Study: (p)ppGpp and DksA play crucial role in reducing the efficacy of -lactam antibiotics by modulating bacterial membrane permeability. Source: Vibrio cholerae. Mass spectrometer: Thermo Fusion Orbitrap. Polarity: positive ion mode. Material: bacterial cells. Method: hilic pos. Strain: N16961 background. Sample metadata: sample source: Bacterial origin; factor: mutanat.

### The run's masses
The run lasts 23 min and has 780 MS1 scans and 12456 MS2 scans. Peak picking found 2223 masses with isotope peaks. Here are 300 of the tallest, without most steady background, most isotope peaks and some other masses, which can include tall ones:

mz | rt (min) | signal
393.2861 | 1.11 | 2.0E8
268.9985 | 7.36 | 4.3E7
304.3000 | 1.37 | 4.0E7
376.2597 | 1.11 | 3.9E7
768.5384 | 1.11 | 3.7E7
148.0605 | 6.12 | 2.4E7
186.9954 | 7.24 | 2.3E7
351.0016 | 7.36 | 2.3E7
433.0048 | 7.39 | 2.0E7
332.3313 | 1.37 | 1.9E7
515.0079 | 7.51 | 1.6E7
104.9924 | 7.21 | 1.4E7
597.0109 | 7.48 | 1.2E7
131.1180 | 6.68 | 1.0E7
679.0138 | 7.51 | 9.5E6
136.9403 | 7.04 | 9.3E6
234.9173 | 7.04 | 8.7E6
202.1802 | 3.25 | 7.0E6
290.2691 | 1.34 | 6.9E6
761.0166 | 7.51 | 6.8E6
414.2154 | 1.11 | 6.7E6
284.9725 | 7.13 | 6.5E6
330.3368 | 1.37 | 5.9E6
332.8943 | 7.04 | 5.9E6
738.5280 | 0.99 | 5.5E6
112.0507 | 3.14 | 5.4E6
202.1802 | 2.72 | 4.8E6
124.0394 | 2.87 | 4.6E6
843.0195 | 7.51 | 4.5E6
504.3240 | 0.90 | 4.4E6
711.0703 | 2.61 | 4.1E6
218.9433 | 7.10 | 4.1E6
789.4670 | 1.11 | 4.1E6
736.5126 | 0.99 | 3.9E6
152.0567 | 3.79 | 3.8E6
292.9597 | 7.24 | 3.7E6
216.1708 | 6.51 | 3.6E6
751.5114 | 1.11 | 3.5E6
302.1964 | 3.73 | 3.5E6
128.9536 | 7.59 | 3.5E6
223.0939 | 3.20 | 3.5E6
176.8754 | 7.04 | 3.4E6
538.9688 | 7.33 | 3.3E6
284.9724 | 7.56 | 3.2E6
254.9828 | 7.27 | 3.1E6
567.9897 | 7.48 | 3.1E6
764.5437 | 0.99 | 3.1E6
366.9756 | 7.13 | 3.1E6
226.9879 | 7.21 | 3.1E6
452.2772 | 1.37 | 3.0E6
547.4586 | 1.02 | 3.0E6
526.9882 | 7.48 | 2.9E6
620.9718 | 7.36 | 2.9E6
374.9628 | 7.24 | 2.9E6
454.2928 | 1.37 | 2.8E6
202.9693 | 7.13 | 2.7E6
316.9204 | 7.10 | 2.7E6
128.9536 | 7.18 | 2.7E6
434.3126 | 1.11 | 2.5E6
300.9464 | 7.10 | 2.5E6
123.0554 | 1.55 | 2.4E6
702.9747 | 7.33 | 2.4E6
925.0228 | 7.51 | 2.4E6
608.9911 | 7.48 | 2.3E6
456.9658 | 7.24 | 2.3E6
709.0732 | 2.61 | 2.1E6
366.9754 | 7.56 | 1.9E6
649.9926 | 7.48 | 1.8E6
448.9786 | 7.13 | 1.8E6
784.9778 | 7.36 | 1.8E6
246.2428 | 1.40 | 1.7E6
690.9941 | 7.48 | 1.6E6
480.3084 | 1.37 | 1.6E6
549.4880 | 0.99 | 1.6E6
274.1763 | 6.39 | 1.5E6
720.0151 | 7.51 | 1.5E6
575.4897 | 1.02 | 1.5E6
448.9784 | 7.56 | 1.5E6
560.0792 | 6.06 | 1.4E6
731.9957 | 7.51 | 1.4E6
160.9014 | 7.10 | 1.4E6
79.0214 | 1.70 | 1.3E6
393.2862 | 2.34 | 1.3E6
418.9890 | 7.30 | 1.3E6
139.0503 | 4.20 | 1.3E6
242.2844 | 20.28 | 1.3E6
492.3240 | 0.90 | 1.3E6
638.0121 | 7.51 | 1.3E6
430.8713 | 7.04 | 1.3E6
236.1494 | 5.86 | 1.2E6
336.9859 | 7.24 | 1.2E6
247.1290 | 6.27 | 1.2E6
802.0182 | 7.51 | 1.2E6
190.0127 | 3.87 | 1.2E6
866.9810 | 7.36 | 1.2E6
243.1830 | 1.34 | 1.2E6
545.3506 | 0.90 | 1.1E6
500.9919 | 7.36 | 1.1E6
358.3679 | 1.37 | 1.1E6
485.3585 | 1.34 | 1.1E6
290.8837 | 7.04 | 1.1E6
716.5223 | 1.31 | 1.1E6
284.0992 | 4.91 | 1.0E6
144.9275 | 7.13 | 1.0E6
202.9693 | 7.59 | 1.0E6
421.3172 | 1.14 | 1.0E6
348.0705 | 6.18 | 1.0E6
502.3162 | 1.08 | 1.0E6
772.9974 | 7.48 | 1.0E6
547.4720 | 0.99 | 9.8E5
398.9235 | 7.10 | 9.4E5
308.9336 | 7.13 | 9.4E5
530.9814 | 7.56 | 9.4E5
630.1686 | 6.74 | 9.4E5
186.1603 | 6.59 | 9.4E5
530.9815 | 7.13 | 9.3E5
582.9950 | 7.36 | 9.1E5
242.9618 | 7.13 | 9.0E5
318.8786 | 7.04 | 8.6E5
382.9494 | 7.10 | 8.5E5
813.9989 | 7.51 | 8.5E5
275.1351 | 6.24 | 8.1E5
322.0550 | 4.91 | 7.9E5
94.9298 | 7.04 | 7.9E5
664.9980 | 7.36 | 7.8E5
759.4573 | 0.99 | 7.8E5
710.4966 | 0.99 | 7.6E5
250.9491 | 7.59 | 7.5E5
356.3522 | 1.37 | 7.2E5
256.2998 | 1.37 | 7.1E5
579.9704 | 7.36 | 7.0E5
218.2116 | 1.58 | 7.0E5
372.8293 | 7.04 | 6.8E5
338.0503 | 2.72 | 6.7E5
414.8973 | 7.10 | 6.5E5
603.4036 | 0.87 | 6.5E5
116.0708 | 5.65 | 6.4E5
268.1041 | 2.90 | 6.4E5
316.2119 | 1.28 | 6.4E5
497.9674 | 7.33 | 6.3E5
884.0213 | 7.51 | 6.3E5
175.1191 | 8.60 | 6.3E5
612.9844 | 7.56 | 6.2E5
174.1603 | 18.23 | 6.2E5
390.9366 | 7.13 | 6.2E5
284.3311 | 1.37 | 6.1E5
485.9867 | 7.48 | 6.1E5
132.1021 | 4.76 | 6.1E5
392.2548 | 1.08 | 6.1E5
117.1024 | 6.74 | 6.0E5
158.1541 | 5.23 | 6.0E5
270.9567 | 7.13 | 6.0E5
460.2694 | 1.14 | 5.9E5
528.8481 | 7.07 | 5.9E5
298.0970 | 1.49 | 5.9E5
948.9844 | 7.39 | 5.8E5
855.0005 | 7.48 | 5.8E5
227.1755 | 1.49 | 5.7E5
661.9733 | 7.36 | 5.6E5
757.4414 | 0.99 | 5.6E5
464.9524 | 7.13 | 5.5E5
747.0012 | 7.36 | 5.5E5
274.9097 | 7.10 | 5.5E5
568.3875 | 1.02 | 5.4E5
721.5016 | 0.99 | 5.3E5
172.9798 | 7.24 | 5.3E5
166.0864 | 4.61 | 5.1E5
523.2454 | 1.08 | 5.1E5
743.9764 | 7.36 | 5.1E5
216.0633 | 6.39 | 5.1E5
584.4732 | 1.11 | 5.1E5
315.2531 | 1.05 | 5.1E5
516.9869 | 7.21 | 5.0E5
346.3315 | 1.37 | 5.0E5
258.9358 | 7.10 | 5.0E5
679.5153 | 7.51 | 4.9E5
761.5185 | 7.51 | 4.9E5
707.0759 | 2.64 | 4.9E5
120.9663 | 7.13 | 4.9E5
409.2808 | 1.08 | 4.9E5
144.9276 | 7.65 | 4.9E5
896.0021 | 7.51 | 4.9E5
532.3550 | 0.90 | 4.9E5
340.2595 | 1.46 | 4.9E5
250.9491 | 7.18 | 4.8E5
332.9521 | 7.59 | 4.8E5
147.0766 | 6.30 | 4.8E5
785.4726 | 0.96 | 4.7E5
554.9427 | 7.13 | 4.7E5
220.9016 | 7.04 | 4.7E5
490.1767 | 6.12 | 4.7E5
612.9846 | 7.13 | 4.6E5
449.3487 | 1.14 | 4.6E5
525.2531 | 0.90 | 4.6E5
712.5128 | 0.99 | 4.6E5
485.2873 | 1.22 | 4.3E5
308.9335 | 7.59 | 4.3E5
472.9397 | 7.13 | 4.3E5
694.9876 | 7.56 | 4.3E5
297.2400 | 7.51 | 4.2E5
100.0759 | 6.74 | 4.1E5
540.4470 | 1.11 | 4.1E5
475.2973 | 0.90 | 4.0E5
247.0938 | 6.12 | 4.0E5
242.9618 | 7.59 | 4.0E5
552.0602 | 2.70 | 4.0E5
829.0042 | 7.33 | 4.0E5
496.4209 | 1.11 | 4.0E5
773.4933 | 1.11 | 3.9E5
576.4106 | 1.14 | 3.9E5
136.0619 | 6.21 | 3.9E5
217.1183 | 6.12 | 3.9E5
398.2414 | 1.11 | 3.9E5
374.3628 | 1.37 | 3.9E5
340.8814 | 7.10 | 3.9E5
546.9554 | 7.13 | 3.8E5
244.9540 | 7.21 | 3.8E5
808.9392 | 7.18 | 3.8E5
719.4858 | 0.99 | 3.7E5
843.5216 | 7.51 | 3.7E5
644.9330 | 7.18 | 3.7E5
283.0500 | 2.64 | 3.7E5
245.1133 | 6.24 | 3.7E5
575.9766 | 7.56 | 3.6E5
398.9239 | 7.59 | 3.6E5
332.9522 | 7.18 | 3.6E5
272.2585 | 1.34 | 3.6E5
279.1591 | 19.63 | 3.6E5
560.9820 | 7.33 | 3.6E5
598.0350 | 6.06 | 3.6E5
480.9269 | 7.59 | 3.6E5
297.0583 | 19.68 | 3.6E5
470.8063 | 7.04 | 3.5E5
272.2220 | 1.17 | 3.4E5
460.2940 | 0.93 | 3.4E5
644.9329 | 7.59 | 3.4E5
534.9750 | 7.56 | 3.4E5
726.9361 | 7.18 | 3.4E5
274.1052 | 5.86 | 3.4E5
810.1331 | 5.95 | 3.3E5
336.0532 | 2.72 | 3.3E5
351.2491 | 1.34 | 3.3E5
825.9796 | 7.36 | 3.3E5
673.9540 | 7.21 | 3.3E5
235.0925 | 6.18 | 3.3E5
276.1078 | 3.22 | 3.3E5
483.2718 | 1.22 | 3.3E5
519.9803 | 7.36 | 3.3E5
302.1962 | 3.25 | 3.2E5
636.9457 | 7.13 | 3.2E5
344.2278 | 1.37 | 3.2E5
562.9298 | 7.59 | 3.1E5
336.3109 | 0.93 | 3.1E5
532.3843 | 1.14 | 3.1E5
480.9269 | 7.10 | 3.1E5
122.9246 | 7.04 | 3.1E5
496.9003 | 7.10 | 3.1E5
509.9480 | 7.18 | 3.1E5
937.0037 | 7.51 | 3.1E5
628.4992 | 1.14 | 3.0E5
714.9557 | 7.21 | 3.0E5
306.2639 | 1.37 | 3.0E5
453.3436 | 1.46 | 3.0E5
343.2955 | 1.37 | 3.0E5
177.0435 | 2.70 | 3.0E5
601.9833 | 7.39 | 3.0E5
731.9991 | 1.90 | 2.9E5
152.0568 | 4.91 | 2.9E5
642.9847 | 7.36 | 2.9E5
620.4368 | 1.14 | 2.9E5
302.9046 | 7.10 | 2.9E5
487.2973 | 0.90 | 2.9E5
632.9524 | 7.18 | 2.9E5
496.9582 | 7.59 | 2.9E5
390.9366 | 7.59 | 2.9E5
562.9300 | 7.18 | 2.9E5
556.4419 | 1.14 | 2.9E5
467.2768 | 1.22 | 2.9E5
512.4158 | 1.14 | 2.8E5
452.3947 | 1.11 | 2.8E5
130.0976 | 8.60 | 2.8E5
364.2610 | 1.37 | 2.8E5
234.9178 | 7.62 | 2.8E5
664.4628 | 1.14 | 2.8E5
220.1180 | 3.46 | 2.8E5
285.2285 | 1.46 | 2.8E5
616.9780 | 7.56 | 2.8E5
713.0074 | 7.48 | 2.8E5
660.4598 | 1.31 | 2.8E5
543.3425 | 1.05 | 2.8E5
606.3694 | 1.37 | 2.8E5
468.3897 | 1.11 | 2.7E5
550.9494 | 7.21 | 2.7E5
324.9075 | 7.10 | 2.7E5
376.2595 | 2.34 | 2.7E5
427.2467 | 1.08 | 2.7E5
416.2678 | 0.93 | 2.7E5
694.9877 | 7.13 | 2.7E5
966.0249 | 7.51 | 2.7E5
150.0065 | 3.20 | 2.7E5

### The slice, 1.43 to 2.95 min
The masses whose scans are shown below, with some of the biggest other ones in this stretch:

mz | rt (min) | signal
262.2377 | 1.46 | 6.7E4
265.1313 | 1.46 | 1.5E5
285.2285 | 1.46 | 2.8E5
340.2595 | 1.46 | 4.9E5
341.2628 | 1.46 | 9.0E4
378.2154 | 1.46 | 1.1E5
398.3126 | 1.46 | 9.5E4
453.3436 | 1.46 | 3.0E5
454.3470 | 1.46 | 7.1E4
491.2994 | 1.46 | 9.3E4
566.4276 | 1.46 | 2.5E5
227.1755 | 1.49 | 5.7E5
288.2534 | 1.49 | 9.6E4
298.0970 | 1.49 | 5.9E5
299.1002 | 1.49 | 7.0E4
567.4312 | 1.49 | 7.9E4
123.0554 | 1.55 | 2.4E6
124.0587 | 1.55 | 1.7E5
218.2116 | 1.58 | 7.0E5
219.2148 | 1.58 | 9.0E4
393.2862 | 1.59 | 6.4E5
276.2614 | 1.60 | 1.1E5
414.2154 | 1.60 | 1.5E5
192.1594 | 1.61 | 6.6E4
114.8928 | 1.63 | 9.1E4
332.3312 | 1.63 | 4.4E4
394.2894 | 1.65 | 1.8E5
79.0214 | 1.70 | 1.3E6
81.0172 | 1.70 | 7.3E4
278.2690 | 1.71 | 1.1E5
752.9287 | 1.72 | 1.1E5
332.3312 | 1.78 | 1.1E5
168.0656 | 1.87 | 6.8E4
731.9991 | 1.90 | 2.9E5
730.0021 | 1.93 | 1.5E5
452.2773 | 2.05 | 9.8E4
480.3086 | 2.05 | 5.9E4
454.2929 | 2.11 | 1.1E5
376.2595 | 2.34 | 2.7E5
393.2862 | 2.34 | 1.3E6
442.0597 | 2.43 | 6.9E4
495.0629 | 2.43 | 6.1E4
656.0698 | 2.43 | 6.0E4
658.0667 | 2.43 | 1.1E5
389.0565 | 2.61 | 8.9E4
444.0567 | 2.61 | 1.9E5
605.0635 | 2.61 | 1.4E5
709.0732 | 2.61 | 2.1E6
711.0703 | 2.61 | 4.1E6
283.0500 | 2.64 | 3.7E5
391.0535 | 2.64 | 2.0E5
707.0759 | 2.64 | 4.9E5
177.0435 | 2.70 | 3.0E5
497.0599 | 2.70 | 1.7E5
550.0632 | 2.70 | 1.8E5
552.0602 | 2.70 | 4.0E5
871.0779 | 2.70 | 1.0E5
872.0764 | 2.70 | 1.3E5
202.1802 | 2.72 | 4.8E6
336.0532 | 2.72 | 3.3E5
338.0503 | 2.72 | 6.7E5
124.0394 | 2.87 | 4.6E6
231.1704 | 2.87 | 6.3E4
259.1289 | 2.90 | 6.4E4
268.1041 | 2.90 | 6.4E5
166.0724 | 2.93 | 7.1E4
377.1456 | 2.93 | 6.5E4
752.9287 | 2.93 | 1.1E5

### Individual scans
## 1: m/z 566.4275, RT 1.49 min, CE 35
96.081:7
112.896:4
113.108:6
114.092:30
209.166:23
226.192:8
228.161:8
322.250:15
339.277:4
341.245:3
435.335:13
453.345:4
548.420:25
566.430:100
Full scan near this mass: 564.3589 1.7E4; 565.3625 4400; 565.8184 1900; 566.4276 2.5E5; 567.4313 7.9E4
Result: Tentatively O=C1CCCCCNC(=O)CCCCCNC(=O)CCCCCNC(=O)CCCCCNC(=O)CCCCCN1 (C30H55N5O5, [M+H]+).
Candidates for C30H55N5O5 [M+H]+, with the chance of each:
  O=C1CCCCCNC(=O)CCCCCNC(=O)CCCCCNC(=O)CCCCCNC(=O)CCCCCN1 (58%)
  other (42%)
Assigned peaks:
  566.430 = C30H56N5O5+ precursor
  548.420 = C30H54N5O4+ (H2O lost)
  453.345 = C24H45N4O4+
  435.335 = C24H43N4O3+
  341.245 = C18H33N2O4+
  339.277 = C18H35N4O2+
  322.250 = C18H32N3O2+
  228.161 = C12H22NO3+
  226.192 = C12H24N3O+
  209.166 = C12H21N2O+
  114.092 = C6H12NO+
  113.108 = C6H13N2+
  96.081 = C6H10N+

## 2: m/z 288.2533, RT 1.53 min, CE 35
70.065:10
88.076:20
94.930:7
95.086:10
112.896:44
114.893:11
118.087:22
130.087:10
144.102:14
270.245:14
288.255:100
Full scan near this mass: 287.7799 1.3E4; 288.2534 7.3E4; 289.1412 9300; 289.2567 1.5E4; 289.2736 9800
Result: The ion is C16H34NO3+.
Assigned peaks:
  288.255 = C16H34NO3+ precursor
  270.245 = C16H32NO2+ (H2O lost)
  144.102 = C7H14NO2+
  130.087 = C6H12NO2+
  118.087 = C5H12NO2+
  95.086 = C7H11+
  88.076 = C4H10NO+
  70.065 = C4H8N+

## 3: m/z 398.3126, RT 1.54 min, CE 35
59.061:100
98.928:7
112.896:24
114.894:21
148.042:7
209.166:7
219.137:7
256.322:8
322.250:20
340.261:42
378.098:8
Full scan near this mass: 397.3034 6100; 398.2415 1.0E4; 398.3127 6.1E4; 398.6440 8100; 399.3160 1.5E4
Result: Unknown.

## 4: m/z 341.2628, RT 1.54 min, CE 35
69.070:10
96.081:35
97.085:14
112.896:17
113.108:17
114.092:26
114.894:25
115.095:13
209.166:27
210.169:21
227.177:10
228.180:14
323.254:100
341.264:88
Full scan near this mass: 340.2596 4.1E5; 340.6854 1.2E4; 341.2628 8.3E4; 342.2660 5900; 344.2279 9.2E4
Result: The ion is C18H34N3O3+. What was isolated is the M+1 isotope of that ion.

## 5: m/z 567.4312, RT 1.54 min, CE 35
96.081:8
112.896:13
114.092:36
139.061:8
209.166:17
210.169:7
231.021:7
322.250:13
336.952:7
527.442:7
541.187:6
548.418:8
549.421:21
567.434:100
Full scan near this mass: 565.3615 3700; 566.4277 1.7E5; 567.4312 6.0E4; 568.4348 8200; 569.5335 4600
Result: Tentatively O=C1CCCCCNC(=O)CCCCCNC(=O)CCCCCNC(=O)CCCCCNC(=O)CCCCCN1 (C30H55N5O5, [M+H]+). What was isolated is the M+1 isotope of that ion.

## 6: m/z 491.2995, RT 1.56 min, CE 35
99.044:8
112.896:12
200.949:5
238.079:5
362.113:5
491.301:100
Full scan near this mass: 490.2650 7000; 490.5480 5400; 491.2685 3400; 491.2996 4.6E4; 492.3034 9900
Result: Best ion formula, uncertain: C24H44KN4O4+. This ion alone may not settle the call.

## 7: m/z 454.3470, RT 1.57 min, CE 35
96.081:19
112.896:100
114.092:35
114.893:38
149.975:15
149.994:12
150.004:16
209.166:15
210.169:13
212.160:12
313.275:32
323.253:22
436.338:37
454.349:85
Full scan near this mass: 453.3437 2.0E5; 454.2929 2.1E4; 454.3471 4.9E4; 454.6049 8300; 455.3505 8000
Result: Best ion formula, uncertain: C24H45N4O4+. What was isolated is the M+1 isotope of that ion.

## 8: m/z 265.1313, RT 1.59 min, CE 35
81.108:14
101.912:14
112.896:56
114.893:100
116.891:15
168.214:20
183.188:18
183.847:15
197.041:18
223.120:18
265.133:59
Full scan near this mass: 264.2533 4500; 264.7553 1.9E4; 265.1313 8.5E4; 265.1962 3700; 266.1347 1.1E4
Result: The ion is C12H22KN2O2+. This ion alone may not settle the call. Much of the strong signal is not assigned to this ion.

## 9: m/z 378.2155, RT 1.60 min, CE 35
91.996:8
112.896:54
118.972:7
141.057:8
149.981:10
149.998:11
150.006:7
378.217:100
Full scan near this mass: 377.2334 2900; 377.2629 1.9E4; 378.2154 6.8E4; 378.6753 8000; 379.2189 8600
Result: The ion is C18H33KN3O3+. This ion alone may not settle the call.

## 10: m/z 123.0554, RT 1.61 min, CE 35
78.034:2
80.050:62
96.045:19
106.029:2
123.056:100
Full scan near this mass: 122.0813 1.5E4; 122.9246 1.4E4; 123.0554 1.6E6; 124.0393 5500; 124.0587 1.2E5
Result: [M+H]+ of C6H6N2O; probably Nicotinamide, NC(=O)c1cccnc1 or a near isomer. Class: Pyridines and derivatives.
Candidates for C6H6N2O [M+H]+, with the chance of each:
  Nicotinamide, NC(=O)c1cccnc1 (45%)
  other (55%)
Assigned peaks:
  123.056 = C6H7N2O+ precursor
  96.045 = C5H6NO+ (HCN lost)
  80.050 = C5H6N+ (HNCO lost)

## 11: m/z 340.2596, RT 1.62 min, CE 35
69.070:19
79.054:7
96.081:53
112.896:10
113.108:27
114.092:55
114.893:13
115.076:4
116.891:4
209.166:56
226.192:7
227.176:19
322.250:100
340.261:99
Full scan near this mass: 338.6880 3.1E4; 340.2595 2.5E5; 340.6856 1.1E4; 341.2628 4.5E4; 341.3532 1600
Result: Likely O=C1CCCCCNC(=O)CCCCCNC(=O)CCCCCN1 (C18H33N3O3, [M+H]+). Class: Lactams.
Candidates for C18H33N3O3 [M+H]+, with the chance of each:
  O=C1CCCCCNC(=O)CCCCCNC(=O)CCCCCN1 (75%)
  other (25%)
Assigned peaks:
  340.261 = C18H34N3O3+ precursor
  322.250 = C18H32N3O2+ (H2O lost)
  227.176 = C12H23N2O2+
  226.192 = C12H24N3O+
  209.166 = C12H21N2O+
  114.092 = C6H12NO+
  113.108 = C6H13N2+
  96.081 = C6H10N+
  79.054 = C6H7+
  69.070 = C5H9+

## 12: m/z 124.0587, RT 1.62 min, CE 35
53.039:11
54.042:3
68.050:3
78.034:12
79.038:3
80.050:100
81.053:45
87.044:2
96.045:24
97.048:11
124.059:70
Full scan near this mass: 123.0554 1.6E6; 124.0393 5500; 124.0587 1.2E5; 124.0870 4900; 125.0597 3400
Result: Ion C6H7N2O+, likely [M+H]+ of C6H6N2O; structure open. What was isolated is the M+1 isotope of that ion.

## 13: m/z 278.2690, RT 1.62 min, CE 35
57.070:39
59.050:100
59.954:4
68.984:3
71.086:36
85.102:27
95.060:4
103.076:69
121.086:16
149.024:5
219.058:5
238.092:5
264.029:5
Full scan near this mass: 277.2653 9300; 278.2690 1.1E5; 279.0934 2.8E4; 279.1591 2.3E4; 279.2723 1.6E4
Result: Tentatively 1-[2-(2-methoxyethoxy)ethoxy]decane, CCCCCCCCCCOCCOCCOC or a related isomer (C15H32O3, [M+NH4]+). Class: Organooxygen compounds.
Assigned peaks:
  121.086 = C5H13O3+
  103.076 = C5H11O2+
  85.102 = C6H13+
  71.086 = C5H11+
  59.050 = C3H7O+
  57.070 = C4H9+

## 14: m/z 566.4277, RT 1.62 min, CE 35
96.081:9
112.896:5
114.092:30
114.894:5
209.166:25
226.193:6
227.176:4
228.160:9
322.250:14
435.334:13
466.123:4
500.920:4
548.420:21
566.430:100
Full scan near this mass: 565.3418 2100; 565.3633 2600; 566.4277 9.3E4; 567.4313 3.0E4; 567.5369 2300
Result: Tentatively O=C1CCCCCNC(=O)CCCCCNC(=O)CCCCCNC(=O)CCCCCNC(=O)CCCCCN1 (C30H55N5O5, [M+H]+).
Candidates for C30H55N5O5 [M+H]+, with the chance of each:
  O=C1CCCCCNC(=O)CCCCCNC(=O)CCCCCNC(=O)CCCCCNC(=O)CCCCCN1 (56%)
  other (44%)
Assigned peaks:
  566.430 = C30H56N5O5+ precursor
  548.420 = C30H54N5O4+ (H2O lost)
  435.334 = C24H43N4O3+
  322.250 = C18H32N3O2+
  228.160 = C12H22NO3+
  227.176 = C12H23N2O2+
  226.193 = C12H24N3O+
  209.166 = C12H21N2O+
  114.092 = C6H12NO+
  96.081 = C6H10N+

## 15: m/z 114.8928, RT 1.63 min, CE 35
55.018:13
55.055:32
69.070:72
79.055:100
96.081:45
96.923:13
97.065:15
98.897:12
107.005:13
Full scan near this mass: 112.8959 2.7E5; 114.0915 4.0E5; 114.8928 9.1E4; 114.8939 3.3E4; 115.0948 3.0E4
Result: Unassigned.

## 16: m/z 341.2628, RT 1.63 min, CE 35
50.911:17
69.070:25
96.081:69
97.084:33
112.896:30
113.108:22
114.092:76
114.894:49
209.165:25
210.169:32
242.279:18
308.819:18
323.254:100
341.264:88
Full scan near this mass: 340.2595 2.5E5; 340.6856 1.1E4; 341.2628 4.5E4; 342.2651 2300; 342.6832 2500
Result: The ion is C18H34N3O3+. What was isolated is the M+1 isotope of that ion.

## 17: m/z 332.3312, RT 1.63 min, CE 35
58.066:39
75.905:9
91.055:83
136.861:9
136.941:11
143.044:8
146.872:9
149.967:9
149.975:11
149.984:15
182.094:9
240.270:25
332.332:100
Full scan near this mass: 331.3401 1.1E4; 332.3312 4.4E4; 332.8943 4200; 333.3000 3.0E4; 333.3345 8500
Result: [M]+ of C23H42N: Benzyl-dimethyl-tetradecylammonium, CCCCCCCCCCCCCC[N+](C)(C)Cc1ccccc1, or an isomer much like it. Class: Benzene and substituted derivatives. A better scan would help confirm this.
Assigned peaks:
  332.332 = C23H42N+ precursor
  240.270 = C16H34N+ (C7H8 lost)
  91.055 = C7H7+
  58.066 = C3H8N+

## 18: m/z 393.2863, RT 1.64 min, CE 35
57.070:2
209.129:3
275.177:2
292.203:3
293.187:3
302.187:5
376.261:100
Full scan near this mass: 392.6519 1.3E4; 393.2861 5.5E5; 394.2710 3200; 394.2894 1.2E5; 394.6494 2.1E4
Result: Tentatively CC(C)(C)C(=O)Nc1cc(NC(=O)C(C)(C)C)cc(NC(=O)C(C)(C)C)c1 (C21H33N3O3, [M+NH4]+). Class: Benzene and substituted derivatives.
Candidates for C21H33N3O3 [M+NH4]+, with the chance of each:
  CC(C)(C)C(=O)Nc1cc(NC(=O)C(C)(C)C)cc(NC(=O)C(C)(C)C)c1 (66%)
  N-[3,5-bis(2-methylbutanoylamino)phenyl]-2-methylbutanamide, CCC(C)C(=O)Nc1cc(NC(=O)C(C)CC)cc(NC(=O)C(C)CC)c1 (5%)
  other (29%)
Assigned peaks:
  376.261 = C21H34N3O3+ (NH3 lost)

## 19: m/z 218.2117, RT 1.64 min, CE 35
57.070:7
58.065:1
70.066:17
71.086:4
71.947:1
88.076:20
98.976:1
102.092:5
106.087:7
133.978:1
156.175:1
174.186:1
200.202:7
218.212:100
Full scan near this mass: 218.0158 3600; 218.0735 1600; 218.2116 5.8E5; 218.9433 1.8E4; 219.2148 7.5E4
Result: Tentatively 2-[2-hydroxyethyl(octyl)amino]ethanol, CCCCCCCCN(CCO)CCO (C12H27NO2, [M+H]+). Class: Organonitrogen compounds.
Candidates, with the chance of each:
  2-[2-hydroxyethyl(octyl)amino]ethanol, CCCCCCCCN(CCO)CCO as [M+H]+ (60%)
  Dodecanoic acid, CCCCCCCCCCCC(=O)O as [M+NH4]+ (7%)
  other (33%)
Assigned peaks:
  218.212 = C12H28NO2+ precursor
  200.202 = C12H26NO+ (H2O lost)
  174.186 = C10H24NO+ (C2H4O lost)
  106.087 = C4H12NO2+
  102.092 = C5H12NO+
  88.076 = C4H10NO+
  71.086 = C5H11+
  70.066 = C4H8N+
  58.065 = C3H8N+
  57.070 = C4H9+

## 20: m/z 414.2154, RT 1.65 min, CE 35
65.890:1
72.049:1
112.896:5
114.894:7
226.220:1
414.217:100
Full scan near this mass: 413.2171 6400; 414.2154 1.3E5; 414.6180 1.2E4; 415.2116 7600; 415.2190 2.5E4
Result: Best ion formula, uncertain: C21H33KN3O3+. This ion alone may not settle the call.

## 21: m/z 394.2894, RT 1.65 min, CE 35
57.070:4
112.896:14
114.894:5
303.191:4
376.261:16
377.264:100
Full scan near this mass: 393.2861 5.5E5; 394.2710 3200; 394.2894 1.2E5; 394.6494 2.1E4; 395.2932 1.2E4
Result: Best ion formula, uncertain: C21H37N4O3+. What was isolated is the M+1 isotope of that ion.

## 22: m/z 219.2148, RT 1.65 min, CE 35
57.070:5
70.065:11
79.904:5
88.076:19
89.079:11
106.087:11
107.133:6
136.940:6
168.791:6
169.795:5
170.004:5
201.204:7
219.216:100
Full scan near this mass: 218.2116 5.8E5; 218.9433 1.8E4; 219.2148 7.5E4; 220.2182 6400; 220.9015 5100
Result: The ion is C12H28NO2+. What was isolated is the M+1 isotope of that ion.

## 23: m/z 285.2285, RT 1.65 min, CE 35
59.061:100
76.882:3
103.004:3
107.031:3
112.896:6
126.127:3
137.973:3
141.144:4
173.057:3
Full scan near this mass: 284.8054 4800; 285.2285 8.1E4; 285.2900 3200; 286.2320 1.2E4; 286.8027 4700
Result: Candidate ion formulas, none certain: C14H29N4O2+ 0.19.

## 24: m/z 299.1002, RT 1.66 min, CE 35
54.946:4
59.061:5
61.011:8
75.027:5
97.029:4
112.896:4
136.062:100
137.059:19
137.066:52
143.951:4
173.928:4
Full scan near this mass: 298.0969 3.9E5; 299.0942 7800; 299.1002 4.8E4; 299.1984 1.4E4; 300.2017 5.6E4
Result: The ion is C11H16N5O3S+. What was isolated is the M+1 isotope of that ion.

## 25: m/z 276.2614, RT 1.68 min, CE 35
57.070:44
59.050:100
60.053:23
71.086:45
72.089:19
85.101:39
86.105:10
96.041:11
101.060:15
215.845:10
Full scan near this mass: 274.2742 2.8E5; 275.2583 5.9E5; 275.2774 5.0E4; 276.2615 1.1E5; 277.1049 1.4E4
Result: Ion C16H35O3+, likely [M+H]+ of C16H34O3; structure open. What was isolated is the M+1 isotope of that ion.

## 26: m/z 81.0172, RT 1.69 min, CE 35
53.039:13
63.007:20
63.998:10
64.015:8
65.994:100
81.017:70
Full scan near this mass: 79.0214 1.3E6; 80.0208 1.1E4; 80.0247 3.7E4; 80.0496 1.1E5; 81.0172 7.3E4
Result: Precursor loses H2O to 63.007.

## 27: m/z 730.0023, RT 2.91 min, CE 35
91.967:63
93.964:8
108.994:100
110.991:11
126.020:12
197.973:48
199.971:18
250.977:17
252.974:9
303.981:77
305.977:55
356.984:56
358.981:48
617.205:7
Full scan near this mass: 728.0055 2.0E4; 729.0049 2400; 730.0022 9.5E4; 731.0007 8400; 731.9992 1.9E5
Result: Unassigned.

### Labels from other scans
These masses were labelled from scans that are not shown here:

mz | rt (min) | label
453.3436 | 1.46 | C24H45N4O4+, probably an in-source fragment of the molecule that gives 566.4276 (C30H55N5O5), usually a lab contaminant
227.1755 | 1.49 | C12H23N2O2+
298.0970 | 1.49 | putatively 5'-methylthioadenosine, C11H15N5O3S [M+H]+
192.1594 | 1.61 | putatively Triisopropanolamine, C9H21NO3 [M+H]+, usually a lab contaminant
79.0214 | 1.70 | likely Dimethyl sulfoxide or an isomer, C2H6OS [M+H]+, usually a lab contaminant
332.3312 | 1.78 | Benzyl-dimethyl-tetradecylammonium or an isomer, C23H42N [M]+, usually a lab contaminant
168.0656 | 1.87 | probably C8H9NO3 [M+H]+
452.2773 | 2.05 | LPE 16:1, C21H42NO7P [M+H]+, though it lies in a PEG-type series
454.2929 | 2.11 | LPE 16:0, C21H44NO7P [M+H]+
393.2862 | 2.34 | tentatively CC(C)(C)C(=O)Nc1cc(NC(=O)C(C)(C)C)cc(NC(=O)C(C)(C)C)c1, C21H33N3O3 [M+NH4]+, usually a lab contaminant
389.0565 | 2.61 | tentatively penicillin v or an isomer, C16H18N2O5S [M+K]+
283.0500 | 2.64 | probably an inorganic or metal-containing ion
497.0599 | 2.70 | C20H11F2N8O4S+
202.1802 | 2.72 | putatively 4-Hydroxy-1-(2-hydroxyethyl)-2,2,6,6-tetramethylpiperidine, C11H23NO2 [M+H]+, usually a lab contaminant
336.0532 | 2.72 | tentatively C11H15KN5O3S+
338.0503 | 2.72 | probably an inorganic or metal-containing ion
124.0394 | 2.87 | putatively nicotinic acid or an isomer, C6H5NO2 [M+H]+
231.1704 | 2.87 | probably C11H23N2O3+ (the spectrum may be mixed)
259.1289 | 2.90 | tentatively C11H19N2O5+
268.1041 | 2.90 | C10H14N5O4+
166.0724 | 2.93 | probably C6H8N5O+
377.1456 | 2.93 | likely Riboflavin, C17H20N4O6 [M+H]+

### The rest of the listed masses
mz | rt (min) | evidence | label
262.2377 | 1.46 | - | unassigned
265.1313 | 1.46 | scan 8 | probably C12H22KN2O2+ (the spectrum may be mixed)
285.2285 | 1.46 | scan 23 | unassigned
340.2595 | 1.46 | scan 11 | likely O=C1CCCCCNC(=O)CCCCCNC(=O)CCCCCN1, C18H33N3O3 [M+H]+, usually a lab contaminant
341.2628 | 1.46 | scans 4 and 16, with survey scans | probably an isotope peak of 340.2595
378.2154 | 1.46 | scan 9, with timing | probably [M+K]+ of the molecule that gives 340.2595 (likely O=C1CCCCCNC(=O)CCCCCNC(=O)CCCCCN1), usually a lab contaminant
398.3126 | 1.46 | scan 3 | unassigned
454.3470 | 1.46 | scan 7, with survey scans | probably an isotope peak of 453.3436
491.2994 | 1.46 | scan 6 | tentatively C24H44KN4O4+
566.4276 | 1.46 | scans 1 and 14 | tentatively O=C1CCCCCNC(=O)CCCCCNC(=O)CCCCCNC(=O)CCCCCNC(=O)CCCCCN1, C30H55N5O5 [M+H]+, usually a lab contaminant
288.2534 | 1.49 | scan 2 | C16H34NO3+
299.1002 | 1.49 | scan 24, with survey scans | probably an isotope peak of 298.0970
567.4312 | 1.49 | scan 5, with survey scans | probably an isotope peak of 566.4276
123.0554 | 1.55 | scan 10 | likely Nicotinamide or an isomer, C6H6N2O [M+H]+
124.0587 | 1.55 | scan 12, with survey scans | probably an isotope peak of 123.0554
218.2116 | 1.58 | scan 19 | tentatively 2-[2-hydroxyethyl(octyl)amino]ethanol, C12H27NO2 [M+H]+, usually a lab contaminant
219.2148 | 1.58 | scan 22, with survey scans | probably an isotope peak of 218.2116
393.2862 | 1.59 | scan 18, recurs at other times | tentatively CC(C)(C)C(=O)Nc1cc(NC(=O)C(C)(C)C)cc(NC(=O)C(C)(C)C)c1, C21H33N3O3 [M+NH4]+, usually a lab contaminant (perhaps background, or a peak's tail)
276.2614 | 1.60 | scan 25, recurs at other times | perhaps an isotope peak of C16H35O3+ (perhaps background, or a peak's tail)
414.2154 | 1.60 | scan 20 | tentatively C21H33KN3O3+
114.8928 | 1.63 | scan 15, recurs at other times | unassigned (perhaps background, or a peak's tail)
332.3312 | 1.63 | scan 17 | likely Benzyl-dimethyl-tetradecylammonium or an isomer, C23H42N [M]+, usually a lab contaminant
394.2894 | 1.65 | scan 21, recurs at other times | perhaps an isotope peak of C21H37N4O3+ (perhaps background, or a peak's tail)
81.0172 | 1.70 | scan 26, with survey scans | probably an isotope peak of 79.0214
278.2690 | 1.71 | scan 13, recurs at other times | tentatively 1-[2-(2-methoxyethoxy)ethoxy]decane or an isomer, C15H32O3 [M+NH4]+, usually a lab contaminant (perhaps background, or a peak's tail)
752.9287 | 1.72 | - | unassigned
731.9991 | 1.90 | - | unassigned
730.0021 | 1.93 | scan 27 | unassigned
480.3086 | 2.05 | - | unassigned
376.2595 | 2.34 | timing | probably [M+H]+ of the molecule that gives 393.2862 (C21H33N3O3), usually a lab contaminant
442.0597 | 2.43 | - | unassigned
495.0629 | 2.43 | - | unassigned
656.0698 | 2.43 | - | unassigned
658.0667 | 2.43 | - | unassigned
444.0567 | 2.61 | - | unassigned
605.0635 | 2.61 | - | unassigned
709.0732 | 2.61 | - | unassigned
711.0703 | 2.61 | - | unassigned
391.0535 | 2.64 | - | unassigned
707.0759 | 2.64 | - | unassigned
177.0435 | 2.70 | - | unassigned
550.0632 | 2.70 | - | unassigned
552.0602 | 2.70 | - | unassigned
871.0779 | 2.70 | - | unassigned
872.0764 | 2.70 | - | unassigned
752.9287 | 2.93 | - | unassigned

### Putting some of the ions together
- At 1.46 min, 2 masses probably come from one molecule, likely O=C1CCCCCNC(=O)CCCCCNC(=O)CCCCCN1 (C18H33N3O3), usually a lab contaminant: 340.2595 [M+H]+ and 378.2154 [M+K]+.
- At 1.46 min, 2 masses probably come from one molecule, tentatively O=C1CCCCCNC(=O)CCCCCNC(=O)CCCCCNC(=O)CCCCCNC(=O)CCCCCN1 (C30H55N5O5), usually a lab contaminant: 566.4276 [M+H]+ and 453.3436 fragment.
- At 2.34 min, 2 masses probably come from one molecule, tentatively CC(C)(C)C(=O)Nc1cc(NC(=O)C(C)(C)C)cc(NC(=O)C(C)(C)C)c1 (C21H33N3O3), usually a lab contaminant: 393.2862 [M+NH4]+ and 376.2595 [M+H]+.